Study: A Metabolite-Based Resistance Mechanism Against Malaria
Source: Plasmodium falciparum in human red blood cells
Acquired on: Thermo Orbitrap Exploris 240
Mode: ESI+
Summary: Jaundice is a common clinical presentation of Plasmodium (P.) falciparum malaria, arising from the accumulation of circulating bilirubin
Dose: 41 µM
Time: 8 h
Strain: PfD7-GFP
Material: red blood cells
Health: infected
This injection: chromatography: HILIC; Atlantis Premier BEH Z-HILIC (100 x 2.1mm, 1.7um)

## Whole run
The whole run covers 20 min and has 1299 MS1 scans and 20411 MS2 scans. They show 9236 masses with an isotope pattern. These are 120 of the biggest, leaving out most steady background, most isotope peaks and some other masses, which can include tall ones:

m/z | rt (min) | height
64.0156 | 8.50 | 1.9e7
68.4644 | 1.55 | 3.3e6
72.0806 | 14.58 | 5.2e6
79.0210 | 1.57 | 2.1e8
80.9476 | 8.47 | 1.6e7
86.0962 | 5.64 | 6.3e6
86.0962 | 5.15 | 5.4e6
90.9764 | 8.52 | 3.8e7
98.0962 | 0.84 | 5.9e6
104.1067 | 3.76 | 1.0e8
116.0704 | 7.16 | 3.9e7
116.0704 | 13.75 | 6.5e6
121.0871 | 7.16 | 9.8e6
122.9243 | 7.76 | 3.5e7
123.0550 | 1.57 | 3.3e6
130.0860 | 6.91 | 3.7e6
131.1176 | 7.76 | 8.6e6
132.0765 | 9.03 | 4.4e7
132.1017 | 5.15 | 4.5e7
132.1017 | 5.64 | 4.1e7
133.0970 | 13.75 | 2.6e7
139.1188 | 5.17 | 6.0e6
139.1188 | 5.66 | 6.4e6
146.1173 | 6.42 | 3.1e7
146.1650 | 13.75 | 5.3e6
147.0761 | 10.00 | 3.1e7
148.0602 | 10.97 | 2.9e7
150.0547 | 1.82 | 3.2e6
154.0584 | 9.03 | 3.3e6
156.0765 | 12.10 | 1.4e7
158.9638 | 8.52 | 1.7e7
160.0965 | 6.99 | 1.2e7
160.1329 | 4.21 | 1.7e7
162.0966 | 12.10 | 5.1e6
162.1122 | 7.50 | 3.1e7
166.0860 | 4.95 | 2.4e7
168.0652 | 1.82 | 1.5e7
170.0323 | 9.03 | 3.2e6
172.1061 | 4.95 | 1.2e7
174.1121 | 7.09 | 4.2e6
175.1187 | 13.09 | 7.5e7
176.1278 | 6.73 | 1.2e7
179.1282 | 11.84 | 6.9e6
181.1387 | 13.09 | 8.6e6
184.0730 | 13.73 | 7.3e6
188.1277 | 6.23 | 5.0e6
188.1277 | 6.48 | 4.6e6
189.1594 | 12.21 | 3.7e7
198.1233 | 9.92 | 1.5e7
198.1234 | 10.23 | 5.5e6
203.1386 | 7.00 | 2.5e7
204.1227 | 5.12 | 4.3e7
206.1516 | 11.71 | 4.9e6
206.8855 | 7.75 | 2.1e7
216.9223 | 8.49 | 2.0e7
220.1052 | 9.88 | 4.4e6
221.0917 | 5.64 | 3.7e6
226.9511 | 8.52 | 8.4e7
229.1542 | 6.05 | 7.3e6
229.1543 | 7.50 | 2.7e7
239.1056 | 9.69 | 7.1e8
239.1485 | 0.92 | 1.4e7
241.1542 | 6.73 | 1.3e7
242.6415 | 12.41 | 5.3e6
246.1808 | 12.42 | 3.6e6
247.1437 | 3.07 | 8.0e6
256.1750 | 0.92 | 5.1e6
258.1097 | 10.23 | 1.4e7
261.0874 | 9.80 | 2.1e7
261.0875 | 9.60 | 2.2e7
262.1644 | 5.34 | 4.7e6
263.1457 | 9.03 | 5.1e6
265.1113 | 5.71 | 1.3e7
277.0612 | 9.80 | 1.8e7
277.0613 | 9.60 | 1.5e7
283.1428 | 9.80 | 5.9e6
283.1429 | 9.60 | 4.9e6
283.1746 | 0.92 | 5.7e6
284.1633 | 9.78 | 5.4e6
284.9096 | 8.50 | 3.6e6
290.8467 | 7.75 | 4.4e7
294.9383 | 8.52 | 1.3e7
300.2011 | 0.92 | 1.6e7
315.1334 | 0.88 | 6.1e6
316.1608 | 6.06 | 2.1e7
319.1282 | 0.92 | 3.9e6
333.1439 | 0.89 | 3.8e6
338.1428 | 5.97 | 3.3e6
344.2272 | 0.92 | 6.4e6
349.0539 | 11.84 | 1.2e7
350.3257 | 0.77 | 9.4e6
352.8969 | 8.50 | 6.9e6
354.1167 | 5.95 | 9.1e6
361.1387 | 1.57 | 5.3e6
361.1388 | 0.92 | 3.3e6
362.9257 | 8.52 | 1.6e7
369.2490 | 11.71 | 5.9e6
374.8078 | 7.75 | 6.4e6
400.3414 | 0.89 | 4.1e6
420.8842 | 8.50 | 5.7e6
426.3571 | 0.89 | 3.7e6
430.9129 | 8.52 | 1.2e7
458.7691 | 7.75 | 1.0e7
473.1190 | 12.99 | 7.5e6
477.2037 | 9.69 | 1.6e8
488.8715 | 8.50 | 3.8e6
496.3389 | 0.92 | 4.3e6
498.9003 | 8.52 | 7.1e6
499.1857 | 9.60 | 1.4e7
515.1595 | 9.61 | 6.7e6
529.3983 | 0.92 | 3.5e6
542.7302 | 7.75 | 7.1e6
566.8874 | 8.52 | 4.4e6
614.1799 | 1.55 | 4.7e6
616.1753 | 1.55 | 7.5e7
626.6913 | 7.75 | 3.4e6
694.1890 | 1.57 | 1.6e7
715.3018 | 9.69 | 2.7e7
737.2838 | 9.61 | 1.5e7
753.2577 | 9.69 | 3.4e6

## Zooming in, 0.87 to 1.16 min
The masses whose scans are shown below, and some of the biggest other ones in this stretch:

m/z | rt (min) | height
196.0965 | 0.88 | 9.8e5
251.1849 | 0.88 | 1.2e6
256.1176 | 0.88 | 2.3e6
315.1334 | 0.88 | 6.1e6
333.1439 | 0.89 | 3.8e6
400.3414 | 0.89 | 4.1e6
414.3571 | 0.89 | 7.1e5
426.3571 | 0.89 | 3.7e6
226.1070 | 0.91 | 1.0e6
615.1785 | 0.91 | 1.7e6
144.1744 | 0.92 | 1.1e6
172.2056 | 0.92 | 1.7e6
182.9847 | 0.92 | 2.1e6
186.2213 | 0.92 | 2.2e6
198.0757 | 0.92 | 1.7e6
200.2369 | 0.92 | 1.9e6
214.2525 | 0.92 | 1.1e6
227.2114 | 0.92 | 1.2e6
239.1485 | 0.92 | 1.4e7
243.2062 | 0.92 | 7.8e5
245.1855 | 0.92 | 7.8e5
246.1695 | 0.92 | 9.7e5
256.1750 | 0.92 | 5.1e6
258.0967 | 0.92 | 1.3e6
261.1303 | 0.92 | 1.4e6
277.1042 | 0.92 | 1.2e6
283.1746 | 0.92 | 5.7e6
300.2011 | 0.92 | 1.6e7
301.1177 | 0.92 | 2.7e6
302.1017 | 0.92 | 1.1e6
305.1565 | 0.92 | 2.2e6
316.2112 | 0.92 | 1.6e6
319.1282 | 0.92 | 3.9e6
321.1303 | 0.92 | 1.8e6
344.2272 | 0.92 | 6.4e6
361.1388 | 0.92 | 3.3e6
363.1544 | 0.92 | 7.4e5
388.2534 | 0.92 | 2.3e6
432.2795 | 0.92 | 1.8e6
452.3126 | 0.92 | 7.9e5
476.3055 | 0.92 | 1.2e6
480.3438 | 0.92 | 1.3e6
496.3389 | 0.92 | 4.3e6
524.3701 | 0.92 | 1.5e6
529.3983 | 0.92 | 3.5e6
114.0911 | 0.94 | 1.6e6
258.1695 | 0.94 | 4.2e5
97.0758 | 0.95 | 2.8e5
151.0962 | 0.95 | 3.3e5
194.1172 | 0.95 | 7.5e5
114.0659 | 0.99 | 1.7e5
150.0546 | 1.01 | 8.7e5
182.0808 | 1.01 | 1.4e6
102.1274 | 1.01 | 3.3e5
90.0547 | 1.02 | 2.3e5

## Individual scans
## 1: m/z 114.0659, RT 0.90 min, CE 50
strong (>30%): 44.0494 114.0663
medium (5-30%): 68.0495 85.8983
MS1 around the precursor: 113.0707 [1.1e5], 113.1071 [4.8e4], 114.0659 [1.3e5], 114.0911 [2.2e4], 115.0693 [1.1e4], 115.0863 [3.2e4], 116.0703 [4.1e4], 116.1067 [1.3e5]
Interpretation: Likely formula C4H7N3O ([M+H]+, ion C4H8N3O+).
Candidates for C4H7N3O [M+H]+, with the chance of each: Creatinine, CN1CC(=O)NC1=N (37%); something else (63%)
Peak formulas, by exact mass: m/z 44.0494 C2H6N+; m/z 114.0663 C4H8N3O+ (precursor)

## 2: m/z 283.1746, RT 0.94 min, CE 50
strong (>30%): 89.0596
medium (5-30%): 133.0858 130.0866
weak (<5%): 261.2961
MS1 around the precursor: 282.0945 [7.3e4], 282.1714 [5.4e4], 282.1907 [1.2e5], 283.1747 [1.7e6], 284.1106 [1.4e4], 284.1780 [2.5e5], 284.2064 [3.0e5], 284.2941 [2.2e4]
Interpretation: [M+H]+ of C12H26O7, probably Hexaethylene glycol, OCCOCCOCCOCCOCCOCCO. Class: Organooxygen compounds.
Candidates for C12H26O7 [M+H]+, with the chance of each: Hexaethylene glycol, OCCOCCOCCOCCOCCOCCO (76%); something else (24%)
Peak formulas, by exact mass: m/z 89.0596 C4H9O2+ from *CCOCCO; m/z 133.0858 C6H13O3+ from *CCOCCOCCO

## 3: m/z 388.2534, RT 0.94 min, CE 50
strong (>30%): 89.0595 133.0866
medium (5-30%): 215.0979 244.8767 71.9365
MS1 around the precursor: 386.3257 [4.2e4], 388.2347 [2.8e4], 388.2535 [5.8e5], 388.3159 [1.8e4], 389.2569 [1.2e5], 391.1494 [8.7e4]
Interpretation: [M+NH4]+ of C16H34O9, probably Octaethylene glycol, OCCOCCOCCOCCOCCOCCOCCOCCO.
Candidates for C16H34O9 [M+NH4]+, with the chance of each: Octaethylene glycol, OCCOCCOCCOCCOCCOCCOCCOCCO (84%); something else (16%)
Peak formulas, by exact mass: m/z 89.0595 C4H9O2+ from *CCOCCO; m/z 133.0866 C6H13O3+ from *CCOCCOCCO

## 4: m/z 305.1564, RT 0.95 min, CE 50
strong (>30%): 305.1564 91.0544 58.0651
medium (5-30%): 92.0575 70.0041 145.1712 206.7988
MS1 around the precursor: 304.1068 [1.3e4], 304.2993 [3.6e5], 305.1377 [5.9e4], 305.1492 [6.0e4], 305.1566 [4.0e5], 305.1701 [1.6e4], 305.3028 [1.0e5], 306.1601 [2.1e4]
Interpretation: Appears at about the same time as scan 2, and the two masses fit one molecule, C12H26O7, as [M+H]+ there and [M+Na]+ here. That would make the ion C12H26NaO7+.

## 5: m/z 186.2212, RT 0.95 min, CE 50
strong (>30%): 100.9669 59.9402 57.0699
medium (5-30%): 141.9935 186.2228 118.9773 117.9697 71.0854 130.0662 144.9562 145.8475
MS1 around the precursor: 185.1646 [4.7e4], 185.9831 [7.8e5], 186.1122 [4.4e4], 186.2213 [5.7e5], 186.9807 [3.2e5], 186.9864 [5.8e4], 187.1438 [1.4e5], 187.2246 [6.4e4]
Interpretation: Best ion formula, uncertain: C12H28N+. Some main peaks are unassigned, so the spectrum may be mixed. The spectrum may be mixed.

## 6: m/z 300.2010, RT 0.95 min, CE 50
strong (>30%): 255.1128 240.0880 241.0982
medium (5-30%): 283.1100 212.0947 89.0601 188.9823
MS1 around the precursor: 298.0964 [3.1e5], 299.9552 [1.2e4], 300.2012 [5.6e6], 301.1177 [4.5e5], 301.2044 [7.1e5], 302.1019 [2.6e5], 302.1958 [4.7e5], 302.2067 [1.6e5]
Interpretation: Comes out with scan 2, and together they fit one molecule, C12H26O7, as [M+H]+ there and [M+NH4]+ here. So this ion is probably C12H30NO7+.

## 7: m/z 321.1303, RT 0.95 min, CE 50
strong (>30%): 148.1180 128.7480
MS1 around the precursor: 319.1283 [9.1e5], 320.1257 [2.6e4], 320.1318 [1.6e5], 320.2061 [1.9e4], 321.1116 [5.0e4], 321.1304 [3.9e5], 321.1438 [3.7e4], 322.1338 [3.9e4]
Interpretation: Appears at about the same time as scan 2, and together they fit one molecule, C12H26O7, as [M+H]+ there and [M+K]+ here. The ion is then C12H26KO7+.

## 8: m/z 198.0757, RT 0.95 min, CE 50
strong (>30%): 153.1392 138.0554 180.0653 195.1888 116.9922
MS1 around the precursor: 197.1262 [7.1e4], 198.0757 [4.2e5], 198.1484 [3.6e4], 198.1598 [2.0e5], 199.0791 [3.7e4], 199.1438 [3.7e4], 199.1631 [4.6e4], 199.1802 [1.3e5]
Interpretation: Best ion formula, uncertain: C9H12NO4+. Some main peaks are unassigned, so the spectrum may be mixed.

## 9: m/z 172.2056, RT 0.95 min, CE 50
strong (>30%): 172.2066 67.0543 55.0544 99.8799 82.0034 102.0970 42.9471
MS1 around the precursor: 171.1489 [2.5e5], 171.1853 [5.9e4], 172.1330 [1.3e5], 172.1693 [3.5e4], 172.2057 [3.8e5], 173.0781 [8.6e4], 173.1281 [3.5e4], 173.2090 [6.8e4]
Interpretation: Best ion formula, uncertain: C11H26N+.

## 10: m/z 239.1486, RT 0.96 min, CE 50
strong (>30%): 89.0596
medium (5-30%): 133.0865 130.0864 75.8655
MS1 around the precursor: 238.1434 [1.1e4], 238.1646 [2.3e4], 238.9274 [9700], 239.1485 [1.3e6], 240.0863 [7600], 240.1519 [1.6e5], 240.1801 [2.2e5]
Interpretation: Likely formula C10H22O6 ([M+H]+, ion C10H23O6+).
Candidates for C10H22O6 [M+H]+, with the chance of each: pentaethylene glycol, OCCOCCOCCOCCOCCO (48%); something else (52%)
Peak formulas, by exact mass: m/z 89.0596 C4H9O2+; m/z 133.0865 C6H13O3+

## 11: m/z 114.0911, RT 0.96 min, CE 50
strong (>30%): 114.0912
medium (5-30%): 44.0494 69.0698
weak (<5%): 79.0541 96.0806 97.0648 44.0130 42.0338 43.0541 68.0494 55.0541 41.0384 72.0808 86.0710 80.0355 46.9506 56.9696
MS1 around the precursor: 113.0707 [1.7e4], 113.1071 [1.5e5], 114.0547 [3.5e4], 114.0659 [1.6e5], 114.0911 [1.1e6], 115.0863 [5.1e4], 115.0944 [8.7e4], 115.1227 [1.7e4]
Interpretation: [M+H]+ of C6H11NO, probably Caprolactam, OC1=NCCCCC1. Class: Lactams.
Candidates for C6H11NO [M+H]+, with the chance of each: Caprolactam, OC1=NCCCCC1 (80%); Cyclohexanone oxime, ON=C1CCCCC1 (9%); something else (11%)
Peak formulas, by exact mass: m/z 41.0384 C3H5+; m/z 42.0338 C2H4N+; m/z 43.0541 C3H7+; m/z 44.0130 CH2NO+; m/z 44.0494 C2H6N+; m/z 55.0541 C4H7+; m/z 68.0494 C4H6N+; m/z 69.0698 C5H9+; m/z 72.0808 C4H10N+; m/z 79.0541 C6H7+; m/z 96.0806 C6H10N+; m/z 97.0648 C6H9O+; m/z 114.0912 C6H12NO+ (precursor)

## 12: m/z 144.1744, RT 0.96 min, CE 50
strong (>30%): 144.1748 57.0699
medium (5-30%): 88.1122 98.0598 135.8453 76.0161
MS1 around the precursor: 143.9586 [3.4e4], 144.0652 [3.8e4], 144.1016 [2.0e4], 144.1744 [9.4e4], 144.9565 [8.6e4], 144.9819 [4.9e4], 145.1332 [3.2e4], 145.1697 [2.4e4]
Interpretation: Likely formula C9H21N ([M+H]+, ion C9H22N+). Class: Organonitrogen compounds. The spectrum may be mixed.
Candidates for C9H21N [M+H]+, with the chance of each: 2-ethyl-4,4-dimethylpentan-1-amine, CCC(CN)CC(C)(C)C (10%); nonan-1-amine, CCCCCCCCCN (4%); something else (86%)
Peak formulas, by exact mass: m/z 57.0699 C4H9+; m/z 88.1122 C5H14N+; m/z 144.1748 C9H22N+ (precursor)

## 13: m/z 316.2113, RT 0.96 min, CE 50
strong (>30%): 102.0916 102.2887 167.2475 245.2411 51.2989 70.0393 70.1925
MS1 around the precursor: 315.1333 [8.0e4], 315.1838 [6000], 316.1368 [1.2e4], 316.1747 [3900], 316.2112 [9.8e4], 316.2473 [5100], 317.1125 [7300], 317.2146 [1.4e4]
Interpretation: The ion is C16H30NO5+. Some main peaks are unassigned, so the spectrum may be mixed.

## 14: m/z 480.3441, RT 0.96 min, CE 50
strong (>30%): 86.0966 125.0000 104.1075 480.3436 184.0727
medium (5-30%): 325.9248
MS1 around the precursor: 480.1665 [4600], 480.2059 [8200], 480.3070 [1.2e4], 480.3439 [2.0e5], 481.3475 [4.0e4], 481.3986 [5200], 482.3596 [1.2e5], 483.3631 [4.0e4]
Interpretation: Likely formula C24H50NO6P ([M+H]+, ion C24H51NO6P+).
Peak formulas, by exact mass: m/z 86.0966 C5H12N+; m/z 104.1075 C5H14NO+; m/z 125.0000 C2H6O4P+; m/z 184.0727 C5H15NO4P+; m/z 480.3436 C24H51NO6P+ (precursor)

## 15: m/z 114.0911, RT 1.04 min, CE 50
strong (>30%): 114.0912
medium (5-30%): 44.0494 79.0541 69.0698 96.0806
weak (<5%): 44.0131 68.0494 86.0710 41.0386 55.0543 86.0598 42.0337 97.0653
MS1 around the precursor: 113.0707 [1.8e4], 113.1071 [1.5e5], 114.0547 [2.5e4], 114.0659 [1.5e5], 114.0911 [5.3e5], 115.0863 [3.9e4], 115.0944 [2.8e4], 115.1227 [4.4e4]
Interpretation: [M+H]+ of C6H11NO, probably Caprolactam, OC1=NCCCCC1. Class: Lactams.
Candidates for C6H11NO [M+H]+, with the chance of each: Caprolactam, OC1=NCCCCC1 (79%); Cyclohexanone oxime, ON=C1CCCCC1 (9%); something else (12%)
Peak formulas, by exact mass: m/z 41.0386 C3H5+; m/z 42.0337 C2H4N+; m/z 44.0131 CH2NO+; m/z 44.0494 C2H6N+; m/z 55.0543 C4H7+; m/z 68.0494 C4H6N+; m/z 69.0698 C5H9+; m/z 79.0541 C6H7+; m/z 86.0598 C4H8NO+; m/z 96.0806 C6H10N+; m/z 97.0653 C6H9O+; m/z 114.0912 C6H12NO+ (precursor)

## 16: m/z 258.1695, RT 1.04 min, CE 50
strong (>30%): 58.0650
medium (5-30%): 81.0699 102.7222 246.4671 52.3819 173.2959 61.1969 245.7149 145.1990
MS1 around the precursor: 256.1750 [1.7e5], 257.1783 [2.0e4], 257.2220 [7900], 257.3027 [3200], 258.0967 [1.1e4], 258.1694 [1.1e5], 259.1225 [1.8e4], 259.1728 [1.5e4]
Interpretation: Best ion formula, uncertain: C13H24NO4+. Some main peaks are unassigned, so the spectrum may be mixed.

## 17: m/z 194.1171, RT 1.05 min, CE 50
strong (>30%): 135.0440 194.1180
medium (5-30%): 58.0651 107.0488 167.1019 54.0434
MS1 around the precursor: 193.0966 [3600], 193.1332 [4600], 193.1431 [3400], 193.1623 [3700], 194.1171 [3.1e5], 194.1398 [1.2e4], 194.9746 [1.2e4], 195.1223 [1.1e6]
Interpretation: Precursor loses C3H9N to 135.0440. By mass alone: 107.0488 C7H7O+, 58.0651 C3H8N+.

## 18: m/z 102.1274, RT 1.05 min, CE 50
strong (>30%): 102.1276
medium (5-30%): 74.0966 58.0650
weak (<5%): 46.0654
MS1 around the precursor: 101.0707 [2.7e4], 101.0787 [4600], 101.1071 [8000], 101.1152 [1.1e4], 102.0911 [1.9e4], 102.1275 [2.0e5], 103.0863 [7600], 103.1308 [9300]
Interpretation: [M+H]+ of C6H15N; a weak lead is Triethylamine, CCN(CC)CC or something close to it. Class: Organonitrogen compounds.
Candidates for C6H15N [M+H]+, with the chance of each: Triethylamine, CCN(CC)CC (48%); something else (52%)
Peak formulas, by exact mass: m/z 46.0654 C2H8N+; m/z 58.0650 C3H8N+; m/z 74.0966 C4H12N+; m/z 102.1276 C6H16N+ (precursor)

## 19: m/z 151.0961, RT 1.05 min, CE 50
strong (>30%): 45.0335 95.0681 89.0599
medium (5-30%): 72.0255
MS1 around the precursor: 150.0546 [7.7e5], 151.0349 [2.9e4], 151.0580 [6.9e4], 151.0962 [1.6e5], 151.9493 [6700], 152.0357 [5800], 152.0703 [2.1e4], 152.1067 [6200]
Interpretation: Likely formula C6H14O4 ([M+H]+, ion C6H15O4+).
Candidates for C6H14O4 [M+H]+, with the chance of each: Triethylene glycol, OCCOCCOCCO (38%); something else (62%)
Peak formulas, by exact mass: m/z 45.0335 C2H5O+; m/z 89.0599 C4H9O2+

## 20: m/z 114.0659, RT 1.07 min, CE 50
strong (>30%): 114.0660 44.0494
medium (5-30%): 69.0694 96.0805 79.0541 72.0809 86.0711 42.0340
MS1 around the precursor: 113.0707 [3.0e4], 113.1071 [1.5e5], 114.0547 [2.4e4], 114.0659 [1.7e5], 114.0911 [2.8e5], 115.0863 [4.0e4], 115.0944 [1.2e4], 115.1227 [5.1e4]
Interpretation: Likely formula C4H7N3O ([M+H]+, ion C4H8N3O+). A better scan would help confirm this. The spectrum may be mixed.
Candidates for C4H7N3O [M+H]+, with the chance of each: Creatinine, CN1CC(=O)NC1=N (44%); something else (56%)
Peak formulas, by exact mass: m/z 42.0340 C2H4N+; m/z 44.0494 C2H6N+; m/z 86.0711 C3H8N3+; m/z 114.0660 C4H8N3O+ (precursor)

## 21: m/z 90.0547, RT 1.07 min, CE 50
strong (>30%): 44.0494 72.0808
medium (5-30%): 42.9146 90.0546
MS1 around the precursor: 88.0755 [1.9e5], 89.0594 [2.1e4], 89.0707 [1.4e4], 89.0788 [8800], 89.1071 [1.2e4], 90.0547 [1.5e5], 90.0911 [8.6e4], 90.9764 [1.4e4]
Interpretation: Likely formula C3H7NO2 ([M+H]+, ion C3H8NO2+).
Candidates for C3H7NO2 [M+H]+, with the chance of each: Alanine, CC(N)C(=O)O (14%); something else (86%)
Peak formulas, by exact mass: m/z 44.0494 C2H6N+; m/z 90.0546 C3H8NO2+ (precursor)

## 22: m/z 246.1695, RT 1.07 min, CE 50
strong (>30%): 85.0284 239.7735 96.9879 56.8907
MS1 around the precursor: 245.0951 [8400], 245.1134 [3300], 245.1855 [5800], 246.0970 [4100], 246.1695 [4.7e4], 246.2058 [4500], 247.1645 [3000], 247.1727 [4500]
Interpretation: The ion is C12H24NO4+.
Peak formulas, by exact mass: m/z 85.0284 C4H5O2+

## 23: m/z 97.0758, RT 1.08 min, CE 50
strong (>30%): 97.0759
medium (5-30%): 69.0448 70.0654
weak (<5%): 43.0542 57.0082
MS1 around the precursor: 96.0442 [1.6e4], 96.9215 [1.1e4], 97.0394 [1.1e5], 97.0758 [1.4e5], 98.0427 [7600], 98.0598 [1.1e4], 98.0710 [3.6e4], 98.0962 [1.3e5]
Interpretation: Likely formula C5H8N2 ([M+H]+, ion C5H9N2+).
Peak formulas, by exact mass: m/z 43.0542 C3H7+; m/z 69.0448 C3H5N2+; m/z 70.0654 C4H8N+; m/z 97.0759 C5H9N2+ (precursor)

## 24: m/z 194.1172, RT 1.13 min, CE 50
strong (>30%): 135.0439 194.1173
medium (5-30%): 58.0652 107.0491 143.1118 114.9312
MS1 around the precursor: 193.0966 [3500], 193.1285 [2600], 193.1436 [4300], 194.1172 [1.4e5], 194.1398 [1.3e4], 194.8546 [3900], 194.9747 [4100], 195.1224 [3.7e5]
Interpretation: Precursor loses C3H9N to 135.0439. By mass alone: 107.0491 C7H7O+, 58.0652 C3H8N+.

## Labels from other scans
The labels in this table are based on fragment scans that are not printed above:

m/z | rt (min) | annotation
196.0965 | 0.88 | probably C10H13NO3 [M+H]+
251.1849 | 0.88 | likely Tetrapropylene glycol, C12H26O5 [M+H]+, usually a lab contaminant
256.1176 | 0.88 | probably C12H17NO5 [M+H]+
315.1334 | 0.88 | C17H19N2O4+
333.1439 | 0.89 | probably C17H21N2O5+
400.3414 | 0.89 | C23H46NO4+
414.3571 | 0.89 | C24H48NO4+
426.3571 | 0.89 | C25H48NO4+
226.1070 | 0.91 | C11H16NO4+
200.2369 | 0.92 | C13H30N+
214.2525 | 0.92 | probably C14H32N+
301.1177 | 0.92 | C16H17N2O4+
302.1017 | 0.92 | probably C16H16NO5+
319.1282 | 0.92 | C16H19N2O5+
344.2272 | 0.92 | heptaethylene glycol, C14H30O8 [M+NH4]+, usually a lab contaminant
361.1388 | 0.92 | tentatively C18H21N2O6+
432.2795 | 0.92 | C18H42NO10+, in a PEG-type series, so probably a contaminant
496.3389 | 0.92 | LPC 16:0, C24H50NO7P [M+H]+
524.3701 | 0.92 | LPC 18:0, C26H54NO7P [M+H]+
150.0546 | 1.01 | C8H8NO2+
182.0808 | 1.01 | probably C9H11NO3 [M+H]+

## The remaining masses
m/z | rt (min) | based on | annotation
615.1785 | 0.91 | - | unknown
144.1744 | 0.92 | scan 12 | probably C9H21N [M+H]+ (the spectrum may be mixed)
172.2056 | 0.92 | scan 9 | tentatively C11H26N+
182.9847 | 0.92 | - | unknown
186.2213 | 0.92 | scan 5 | tentatively C12H28N+ (the spectrum may be mixed)
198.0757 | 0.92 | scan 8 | tentatively C9H12NO4+ (the spectrum may be mixed)
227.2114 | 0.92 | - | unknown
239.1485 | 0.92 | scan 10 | probably C10H22O6 [M+H]+
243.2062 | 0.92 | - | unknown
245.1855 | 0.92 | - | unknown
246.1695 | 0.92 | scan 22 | C12H24NO4+
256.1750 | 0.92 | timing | probably [M+NH4]+ of the molecule that gives 239.1485 (C10H22O6)
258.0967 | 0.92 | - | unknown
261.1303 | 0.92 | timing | probably [M+Na]+ of the molecule that gives 239.1485 (C10H22O6)
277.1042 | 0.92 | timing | probably [M+K]+ of the molecule that gives 239.1485 (C10H22O6)
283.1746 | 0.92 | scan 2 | likely Hexaethylene glycol, C12H26O7 [M+H]+, usually a lab contaminant
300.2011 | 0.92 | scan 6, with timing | probably [M+NH4]+ of the molecule that gives 283.1746 (likely Hexaethylene glycol), usually a lab contaminant
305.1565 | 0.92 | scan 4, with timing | probably [M+Na]+ of the molecule that gives 283.1746 (likely Hexaethylene glycol), usually a lab contaminant
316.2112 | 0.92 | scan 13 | probably C16H30NO5+ (the spectrum may be mixed)
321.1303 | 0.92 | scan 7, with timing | probably [M+K]+ of the molecule that gives 283.1746 (likely Hexaethylene glycol), usually a lab contaminant
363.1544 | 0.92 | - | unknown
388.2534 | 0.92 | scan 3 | likely Octaethylene glycol, C16H34O9 [M+NH4]+, usually a lab contaminant
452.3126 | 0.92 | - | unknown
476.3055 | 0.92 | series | probably a PEG-type polymer or detergent, in a series 44.026 Da apart in neutral mass
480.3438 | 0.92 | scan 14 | probably C24H50NO6P [M+H]+
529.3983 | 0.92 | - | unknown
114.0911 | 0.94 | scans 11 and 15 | likely Caprolactam, C6H11NO [M+H]+, usually a lab contaminant
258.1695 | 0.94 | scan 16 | tentatively C13H24NO4+ (the spectrum may be mixed)
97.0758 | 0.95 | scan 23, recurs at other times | probably C5H8N2 [M+H]+ (perhaps background, or a peak's tail)
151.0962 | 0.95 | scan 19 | probably C6H14O4 [M+H]+
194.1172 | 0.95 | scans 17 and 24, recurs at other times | unknown (perhaps background, or a peak's tail)
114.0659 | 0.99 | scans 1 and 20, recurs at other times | probably C4H7N3O [M+H]+ (perhaps background, or a peak's tail)
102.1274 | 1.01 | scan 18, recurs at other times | tentatively Triethylamine or an isomer, C6H15N [M+H]+, usually a lab contaminant (perhaps background, or a peak's tail)
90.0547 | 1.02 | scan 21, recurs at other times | probably C3H7NO2 [M+H]+ (perhaps background, or a peak's tail)

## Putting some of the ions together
- At 0.92 min, 4 masses probably come from one molecule, likely Hexaethylene glycol (C12H26O7), usually a lab contaminant: 283.1746 [M+H]+, 305.1565 [M+Na]+, 300.2011 [M+NH4]+ and 321.1303 [M+K]+.
- At 0.92 min, 4 masses probably come from one molecule, C10H22O6: 239.1485 [M+H]+, 261.1303 [M+Na]+, 256.1750 [M+NH4]+ and 277.1042 [M+K]+.